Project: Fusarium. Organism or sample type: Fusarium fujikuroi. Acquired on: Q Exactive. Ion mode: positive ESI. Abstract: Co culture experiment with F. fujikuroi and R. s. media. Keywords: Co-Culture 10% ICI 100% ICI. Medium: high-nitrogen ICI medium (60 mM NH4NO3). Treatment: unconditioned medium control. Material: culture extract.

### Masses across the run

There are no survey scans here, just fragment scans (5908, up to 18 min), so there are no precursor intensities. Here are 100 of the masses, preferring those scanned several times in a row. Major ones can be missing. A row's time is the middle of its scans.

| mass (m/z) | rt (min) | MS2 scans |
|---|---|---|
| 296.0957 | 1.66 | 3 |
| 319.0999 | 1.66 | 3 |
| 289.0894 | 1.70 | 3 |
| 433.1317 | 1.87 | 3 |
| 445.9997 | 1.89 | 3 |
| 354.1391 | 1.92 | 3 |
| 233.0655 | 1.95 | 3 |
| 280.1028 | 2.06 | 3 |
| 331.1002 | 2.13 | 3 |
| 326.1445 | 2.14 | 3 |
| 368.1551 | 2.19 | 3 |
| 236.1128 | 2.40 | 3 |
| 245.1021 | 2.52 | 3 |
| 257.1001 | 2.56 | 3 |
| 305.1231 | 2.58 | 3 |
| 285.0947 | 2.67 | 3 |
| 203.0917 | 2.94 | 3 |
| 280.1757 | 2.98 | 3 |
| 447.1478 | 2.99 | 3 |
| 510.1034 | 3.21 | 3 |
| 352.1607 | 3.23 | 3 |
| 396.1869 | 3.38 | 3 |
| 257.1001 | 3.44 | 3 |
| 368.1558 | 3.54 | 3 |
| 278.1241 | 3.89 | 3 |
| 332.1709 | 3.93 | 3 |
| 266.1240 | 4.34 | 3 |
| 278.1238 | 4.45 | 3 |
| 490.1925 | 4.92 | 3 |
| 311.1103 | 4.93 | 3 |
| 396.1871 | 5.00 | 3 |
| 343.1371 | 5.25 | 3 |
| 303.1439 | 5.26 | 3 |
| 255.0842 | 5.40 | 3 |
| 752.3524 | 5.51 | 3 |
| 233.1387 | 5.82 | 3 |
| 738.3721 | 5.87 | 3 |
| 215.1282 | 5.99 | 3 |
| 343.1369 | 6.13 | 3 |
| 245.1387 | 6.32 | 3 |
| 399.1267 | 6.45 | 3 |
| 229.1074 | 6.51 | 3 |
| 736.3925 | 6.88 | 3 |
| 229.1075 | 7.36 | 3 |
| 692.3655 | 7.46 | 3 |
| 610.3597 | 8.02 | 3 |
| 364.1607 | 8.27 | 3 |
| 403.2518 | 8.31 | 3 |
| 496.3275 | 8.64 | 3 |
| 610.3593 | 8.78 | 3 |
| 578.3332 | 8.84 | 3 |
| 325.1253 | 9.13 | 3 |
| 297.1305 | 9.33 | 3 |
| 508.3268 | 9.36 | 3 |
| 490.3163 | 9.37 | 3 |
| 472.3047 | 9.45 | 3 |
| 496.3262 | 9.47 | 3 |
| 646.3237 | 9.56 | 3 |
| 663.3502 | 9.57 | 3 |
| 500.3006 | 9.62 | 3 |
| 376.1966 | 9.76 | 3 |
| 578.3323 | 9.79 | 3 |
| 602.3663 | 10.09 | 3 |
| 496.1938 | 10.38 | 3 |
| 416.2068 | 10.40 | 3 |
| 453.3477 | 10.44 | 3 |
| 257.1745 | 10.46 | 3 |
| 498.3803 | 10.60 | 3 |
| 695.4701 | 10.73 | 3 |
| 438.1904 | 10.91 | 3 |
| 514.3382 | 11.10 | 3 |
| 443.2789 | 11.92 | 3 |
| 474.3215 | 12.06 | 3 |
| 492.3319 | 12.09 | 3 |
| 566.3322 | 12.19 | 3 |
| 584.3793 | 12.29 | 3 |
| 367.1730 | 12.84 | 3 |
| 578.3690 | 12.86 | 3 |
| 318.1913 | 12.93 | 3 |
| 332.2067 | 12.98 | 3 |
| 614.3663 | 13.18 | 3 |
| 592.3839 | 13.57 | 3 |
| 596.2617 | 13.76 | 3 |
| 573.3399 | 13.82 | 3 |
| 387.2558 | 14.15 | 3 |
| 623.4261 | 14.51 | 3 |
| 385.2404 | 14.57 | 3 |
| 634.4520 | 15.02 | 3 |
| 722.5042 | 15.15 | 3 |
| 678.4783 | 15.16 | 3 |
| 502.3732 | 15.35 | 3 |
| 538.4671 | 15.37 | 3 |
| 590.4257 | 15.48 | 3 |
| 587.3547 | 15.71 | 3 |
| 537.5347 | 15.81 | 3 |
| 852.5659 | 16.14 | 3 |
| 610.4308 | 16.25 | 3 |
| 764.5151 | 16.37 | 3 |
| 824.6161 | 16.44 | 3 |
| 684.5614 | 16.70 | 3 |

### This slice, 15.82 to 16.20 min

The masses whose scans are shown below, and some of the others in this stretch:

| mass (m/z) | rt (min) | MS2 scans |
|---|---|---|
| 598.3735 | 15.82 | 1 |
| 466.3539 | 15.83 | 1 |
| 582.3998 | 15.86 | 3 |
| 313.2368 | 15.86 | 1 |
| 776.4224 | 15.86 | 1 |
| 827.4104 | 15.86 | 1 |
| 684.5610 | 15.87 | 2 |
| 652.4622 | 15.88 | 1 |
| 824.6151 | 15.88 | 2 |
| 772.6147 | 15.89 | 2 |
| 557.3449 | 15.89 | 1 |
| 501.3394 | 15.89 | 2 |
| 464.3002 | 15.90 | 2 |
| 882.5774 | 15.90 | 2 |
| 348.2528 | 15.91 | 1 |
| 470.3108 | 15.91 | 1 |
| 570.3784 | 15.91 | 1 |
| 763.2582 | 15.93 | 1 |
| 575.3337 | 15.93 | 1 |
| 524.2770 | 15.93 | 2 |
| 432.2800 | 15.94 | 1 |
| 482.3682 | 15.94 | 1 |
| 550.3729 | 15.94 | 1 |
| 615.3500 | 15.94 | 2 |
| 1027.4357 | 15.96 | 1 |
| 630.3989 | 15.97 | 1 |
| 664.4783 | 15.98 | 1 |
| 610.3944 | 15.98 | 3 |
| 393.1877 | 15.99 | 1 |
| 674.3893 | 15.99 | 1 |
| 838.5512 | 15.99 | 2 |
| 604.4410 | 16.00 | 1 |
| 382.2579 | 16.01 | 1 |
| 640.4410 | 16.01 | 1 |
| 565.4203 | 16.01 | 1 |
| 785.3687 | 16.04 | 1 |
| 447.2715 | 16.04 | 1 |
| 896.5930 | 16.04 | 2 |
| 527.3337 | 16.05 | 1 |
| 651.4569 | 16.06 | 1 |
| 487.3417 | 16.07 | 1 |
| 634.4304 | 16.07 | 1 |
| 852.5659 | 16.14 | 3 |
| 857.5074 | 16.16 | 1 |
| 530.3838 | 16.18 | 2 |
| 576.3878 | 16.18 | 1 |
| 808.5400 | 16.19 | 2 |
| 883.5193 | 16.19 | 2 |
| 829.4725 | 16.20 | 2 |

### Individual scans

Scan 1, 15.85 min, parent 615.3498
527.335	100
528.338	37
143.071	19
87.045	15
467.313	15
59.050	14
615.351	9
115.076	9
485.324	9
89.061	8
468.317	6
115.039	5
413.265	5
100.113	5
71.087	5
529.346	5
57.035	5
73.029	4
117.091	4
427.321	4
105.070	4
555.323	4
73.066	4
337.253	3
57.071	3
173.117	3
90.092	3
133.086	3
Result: Ion formula probably C33H52NaO9+.

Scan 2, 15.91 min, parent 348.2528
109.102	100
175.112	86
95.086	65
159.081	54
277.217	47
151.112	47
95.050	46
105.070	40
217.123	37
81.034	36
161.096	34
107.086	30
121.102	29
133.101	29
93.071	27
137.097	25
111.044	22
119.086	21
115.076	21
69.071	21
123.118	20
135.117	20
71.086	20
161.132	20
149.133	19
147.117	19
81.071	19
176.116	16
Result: Composition C21H34NO3+; not identified further. Class: Prenol lipids.

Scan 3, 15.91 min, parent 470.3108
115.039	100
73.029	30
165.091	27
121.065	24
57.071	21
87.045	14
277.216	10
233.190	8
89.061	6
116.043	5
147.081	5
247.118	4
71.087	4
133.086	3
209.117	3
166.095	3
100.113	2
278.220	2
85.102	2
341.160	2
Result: C25H44NO7+; most likely C25H40O7 as [M+NH4]+. No structure assigned. Class: Benzene and substituted derivatives.

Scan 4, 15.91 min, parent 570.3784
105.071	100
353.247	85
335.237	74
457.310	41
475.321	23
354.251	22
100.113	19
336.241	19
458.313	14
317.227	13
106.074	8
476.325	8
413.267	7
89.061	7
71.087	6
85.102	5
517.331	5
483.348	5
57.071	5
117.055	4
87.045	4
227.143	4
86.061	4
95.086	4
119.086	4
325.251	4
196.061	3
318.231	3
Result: C34H52NO6+; most likely C34H48O6 as [M+NH4]+. No structure assigned. Class: Steroids and steroid derivatives.

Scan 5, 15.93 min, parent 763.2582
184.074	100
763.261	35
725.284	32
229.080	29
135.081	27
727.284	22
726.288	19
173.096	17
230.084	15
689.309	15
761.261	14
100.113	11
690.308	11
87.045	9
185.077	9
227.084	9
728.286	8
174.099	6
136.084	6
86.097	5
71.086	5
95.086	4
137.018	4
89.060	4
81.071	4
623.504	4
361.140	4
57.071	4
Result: Neutral losses: HCl to 727.284. By mass alone: 100.113 C6H14N+, 87.045 C4H7O2+.

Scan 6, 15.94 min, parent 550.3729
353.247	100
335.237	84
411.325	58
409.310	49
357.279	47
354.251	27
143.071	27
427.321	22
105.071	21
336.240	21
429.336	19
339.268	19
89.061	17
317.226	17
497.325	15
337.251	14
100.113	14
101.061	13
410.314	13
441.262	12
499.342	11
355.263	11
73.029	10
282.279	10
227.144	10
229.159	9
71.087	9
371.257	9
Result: C31H52NO7+; most likely C31H48O7 as [M+NH4]+. No structure assigned.

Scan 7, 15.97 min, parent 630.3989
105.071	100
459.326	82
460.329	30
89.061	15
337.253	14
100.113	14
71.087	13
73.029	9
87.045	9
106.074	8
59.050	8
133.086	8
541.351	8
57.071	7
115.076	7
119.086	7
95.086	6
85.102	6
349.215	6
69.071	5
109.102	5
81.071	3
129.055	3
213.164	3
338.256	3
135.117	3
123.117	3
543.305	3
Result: By mass alone: 105.071 C8H9+, 100.113 C6H14N+, 89.061 C4H9O2+, 73.029 C3H5O2+, 71.087 C5H11+.

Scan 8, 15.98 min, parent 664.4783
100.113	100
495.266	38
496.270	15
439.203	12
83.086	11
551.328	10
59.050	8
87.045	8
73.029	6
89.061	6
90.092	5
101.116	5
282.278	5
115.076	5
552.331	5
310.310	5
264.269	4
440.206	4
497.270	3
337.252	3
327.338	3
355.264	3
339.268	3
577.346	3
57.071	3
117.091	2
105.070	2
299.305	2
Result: By mass alone: 100.113 C6H14N+, 87.045 C4H7O2+, 83.086 C6H11+, 73.029 C3H5O2+, 59.050 C3H7O+.

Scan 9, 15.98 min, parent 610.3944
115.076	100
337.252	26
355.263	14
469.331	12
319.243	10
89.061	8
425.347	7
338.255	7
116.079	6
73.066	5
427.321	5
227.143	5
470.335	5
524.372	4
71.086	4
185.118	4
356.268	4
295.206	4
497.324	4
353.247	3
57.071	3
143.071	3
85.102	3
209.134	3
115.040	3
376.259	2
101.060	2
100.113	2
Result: By mass alone: 89.061 C4H9O2+, 73.066 C4H9O+.

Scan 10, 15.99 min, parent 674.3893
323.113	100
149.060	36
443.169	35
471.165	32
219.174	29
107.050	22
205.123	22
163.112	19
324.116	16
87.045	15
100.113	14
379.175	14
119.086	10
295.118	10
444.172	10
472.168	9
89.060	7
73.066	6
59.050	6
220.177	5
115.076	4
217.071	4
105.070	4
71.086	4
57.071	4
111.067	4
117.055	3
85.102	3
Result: C37H56NO10+; most likely C37H52O10 as [M+NH4]+. No structure assigned.

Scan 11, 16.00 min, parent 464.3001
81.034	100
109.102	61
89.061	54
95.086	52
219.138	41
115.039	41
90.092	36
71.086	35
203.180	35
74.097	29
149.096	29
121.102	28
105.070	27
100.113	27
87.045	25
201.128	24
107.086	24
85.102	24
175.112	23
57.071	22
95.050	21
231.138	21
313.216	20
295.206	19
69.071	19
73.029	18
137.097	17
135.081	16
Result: Composition C26H42NO6+; not identified further.

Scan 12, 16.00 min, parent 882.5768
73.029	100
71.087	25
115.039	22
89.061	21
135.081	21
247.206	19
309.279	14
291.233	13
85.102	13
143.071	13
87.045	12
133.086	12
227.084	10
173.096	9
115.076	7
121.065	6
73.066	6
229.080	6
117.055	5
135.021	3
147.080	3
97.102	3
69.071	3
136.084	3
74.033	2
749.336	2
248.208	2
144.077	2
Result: By mass alone: 115.039 C5H7O3+, 89.061 C4H9O2+, 85.102 C6H13+, 73.029 C3H5O2+, 71.087 C5H11+.

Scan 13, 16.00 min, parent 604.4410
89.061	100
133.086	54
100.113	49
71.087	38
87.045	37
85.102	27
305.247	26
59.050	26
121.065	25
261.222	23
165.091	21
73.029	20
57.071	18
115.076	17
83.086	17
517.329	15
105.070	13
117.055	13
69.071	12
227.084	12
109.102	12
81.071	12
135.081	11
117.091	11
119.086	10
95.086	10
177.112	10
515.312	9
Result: Composition C32H62NO9+; not identified further. Class: Phenol ethers.

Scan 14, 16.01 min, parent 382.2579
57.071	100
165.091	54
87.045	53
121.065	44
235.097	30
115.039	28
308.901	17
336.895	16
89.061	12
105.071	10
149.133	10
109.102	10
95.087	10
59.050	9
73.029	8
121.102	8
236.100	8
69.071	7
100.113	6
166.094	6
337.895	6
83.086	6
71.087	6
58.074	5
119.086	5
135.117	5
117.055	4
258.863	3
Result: C21H36NO5+; most likely C21H32O5 as [M+NH4]+. No structure assigned.

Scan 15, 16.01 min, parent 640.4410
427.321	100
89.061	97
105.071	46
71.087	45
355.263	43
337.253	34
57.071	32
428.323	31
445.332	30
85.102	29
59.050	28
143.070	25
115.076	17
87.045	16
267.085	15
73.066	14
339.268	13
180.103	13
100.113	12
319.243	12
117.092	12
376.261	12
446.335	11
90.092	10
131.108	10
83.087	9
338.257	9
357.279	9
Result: Ion formula probably C35H62NO9+.

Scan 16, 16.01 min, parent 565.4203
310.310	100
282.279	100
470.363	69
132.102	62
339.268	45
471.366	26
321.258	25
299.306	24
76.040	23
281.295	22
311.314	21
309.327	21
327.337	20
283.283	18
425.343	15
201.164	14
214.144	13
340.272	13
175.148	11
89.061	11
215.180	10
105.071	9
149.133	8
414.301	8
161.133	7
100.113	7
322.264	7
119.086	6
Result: C32H57N2O6+; most likely C32H53NO6 as [M+NH4]+. No structure assigned. Class: Steroids and steroid derivatives.

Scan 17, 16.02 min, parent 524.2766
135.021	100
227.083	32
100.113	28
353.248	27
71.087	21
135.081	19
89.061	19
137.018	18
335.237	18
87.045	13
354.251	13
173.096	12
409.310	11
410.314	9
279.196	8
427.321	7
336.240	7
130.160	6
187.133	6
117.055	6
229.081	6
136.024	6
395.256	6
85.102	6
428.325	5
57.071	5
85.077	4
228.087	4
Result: By mass alone: 130.160 C8H20N+, 100.113 C6H14N+, 89.061 C4H9O2+, 87.045 C4H7O2+, 71.087 C5H11+.

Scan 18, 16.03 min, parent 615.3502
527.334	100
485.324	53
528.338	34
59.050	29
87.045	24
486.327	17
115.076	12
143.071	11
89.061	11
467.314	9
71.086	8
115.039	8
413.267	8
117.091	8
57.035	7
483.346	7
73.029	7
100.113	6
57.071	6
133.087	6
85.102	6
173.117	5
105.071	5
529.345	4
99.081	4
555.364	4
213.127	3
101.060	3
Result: Ion formula probably C33H52NaO9+.

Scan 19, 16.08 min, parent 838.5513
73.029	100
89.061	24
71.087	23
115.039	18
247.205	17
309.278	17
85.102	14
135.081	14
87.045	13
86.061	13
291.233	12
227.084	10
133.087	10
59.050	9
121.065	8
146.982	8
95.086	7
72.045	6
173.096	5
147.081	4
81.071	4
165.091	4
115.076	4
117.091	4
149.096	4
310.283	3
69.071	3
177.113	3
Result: Tentatively CCCCCCCCCc1ccc(OCCOCCOCCOCCOCCOCCOCCOCCOCCOCCOCCOCCOCCC(=O)O)cc1 or a related isomer (C42H76O15, [M+NH4]+).
Candidates for C42H76O15 [M+NH4]+, with the chance of each: CCCCCCCCCc1ccc(OCCOCCOCCOCCOCCOCCOCCOCCOCCOCCOCCOCCOCCC(=O)O)cc1 35%; CCCCCCCCCc1ccc(OCCOCCOCCOCCOCCOCCOCCOCCOCCOCCOCCOCCOCC(=O)OC)cc1 5%; other 60%

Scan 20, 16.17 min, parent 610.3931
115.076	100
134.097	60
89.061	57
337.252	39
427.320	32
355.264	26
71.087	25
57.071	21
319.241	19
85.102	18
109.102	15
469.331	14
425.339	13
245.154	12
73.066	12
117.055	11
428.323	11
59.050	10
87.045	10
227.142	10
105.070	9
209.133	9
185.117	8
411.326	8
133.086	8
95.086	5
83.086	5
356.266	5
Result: By mass alone: 134.097 C9H12N+, 89.061 C4H9O2+, 85.102 C6H13+, 71.087 C5H11+, 57.071 C4H9+.

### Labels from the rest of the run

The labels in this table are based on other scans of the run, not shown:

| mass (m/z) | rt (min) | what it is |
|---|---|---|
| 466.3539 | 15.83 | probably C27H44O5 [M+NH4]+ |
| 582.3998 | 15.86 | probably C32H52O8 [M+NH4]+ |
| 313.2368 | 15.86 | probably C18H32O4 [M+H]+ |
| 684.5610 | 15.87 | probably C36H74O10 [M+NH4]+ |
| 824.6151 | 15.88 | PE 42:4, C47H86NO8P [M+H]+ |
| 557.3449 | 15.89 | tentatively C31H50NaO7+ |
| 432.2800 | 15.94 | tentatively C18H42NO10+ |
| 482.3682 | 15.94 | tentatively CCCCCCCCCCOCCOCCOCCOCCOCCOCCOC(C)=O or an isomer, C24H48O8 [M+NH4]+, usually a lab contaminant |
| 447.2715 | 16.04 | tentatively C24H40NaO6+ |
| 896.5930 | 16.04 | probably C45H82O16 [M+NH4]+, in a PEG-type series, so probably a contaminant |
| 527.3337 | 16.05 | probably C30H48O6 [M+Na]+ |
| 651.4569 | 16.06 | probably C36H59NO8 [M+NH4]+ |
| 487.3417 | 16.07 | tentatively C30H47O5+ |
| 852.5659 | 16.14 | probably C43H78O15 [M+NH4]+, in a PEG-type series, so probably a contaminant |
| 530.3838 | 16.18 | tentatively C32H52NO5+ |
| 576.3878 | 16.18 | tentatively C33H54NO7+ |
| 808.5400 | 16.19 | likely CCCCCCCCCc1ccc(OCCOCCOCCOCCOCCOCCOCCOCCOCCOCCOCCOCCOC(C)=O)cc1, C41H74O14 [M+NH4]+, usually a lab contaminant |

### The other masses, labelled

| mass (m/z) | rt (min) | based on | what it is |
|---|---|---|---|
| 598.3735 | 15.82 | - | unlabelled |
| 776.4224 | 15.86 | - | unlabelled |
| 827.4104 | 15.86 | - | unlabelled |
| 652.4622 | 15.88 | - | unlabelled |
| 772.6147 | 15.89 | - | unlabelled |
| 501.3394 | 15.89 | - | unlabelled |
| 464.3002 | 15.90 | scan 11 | C26H42NO6+ |
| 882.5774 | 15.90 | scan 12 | unlabelled |
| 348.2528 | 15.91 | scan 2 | C21H34NO3+ |
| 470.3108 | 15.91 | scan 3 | probably C25H40O7 [M+NH4]+ |
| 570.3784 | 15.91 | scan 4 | probably C34H48O6 [M+NH4]+ |
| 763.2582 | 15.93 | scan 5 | unlabelled |
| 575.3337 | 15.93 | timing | probably [M+Na]+ of the molecule that gives 570.3784 (C34H48O6) |
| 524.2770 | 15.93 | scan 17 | unlabelled |
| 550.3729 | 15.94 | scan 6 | probably C31H48O7 [M+NH4]+ |
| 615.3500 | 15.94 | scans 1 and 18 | tentatively C33H52NaO9+ |
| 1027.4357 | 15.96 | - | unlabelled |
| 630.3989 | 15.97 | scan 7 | unlabelled |
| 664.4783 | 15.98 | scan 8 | unlabelled |
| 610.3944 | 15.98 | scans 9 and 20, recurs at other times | unlabelled (perhaps background, or a peak's tail) |
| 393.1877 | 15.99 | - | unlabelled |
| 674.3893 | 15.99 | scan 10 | probably C37H52O10 [M+NH4]+ |
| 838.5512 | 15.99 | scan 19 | tentatively CCCCCCCCCc1ccc(OCCOCCOCCOCCOCCOCCOCCOCCOCCOCCOCCOCCOCCC(=O)O)cc1 or an isomer, C42H76O15 [M+NH4]+, usually a lab contaminant |
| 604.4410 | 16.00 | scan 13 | C32H62NO9+ |
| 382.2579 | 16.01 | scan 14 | probably C21H32O5 [M+NH4]+ |
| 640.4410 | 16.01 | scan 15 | tentatively C35H62NO9+ |
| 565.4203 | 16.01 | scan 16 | probably C32H53NO6 [M+NH4]+ |
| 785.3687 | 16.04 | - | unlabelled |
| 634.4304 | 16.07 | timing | probably [M+H]+ of the molecule that gives 651.4569 (C36H59NO8) |
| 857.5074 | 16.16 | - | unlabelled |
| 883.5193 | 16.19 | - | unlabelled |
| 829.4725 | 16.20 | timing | probably [M+K]+ of the molecule that gives 808.5400 (C41H74O14), usually a lab contaminant |

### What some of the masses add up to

- At 15.91 min, 2 masses probably come from one molecule, C34H48O6: 570.3784 [M+NH4]+ and 575.3337 [M+Na]+.
- At 16.06 min, 2 masses probably come from one molecule, C36H59NO8: 651.4569 [M+NH4]+ and 634.4304 [M+H]+.
- At 16.19 min, 2 masses probably come from one molecule, likely CCCCCCCCCc1ccc(OCCOCCOCCOCCOCCOCCOCCOCCOCCOCCOCCOCCOC(C)=O)cc1 (C41H74O14), usually a lab contaminant: 808.5400 [M+NH4]+ and 829.4725 [M+K]+.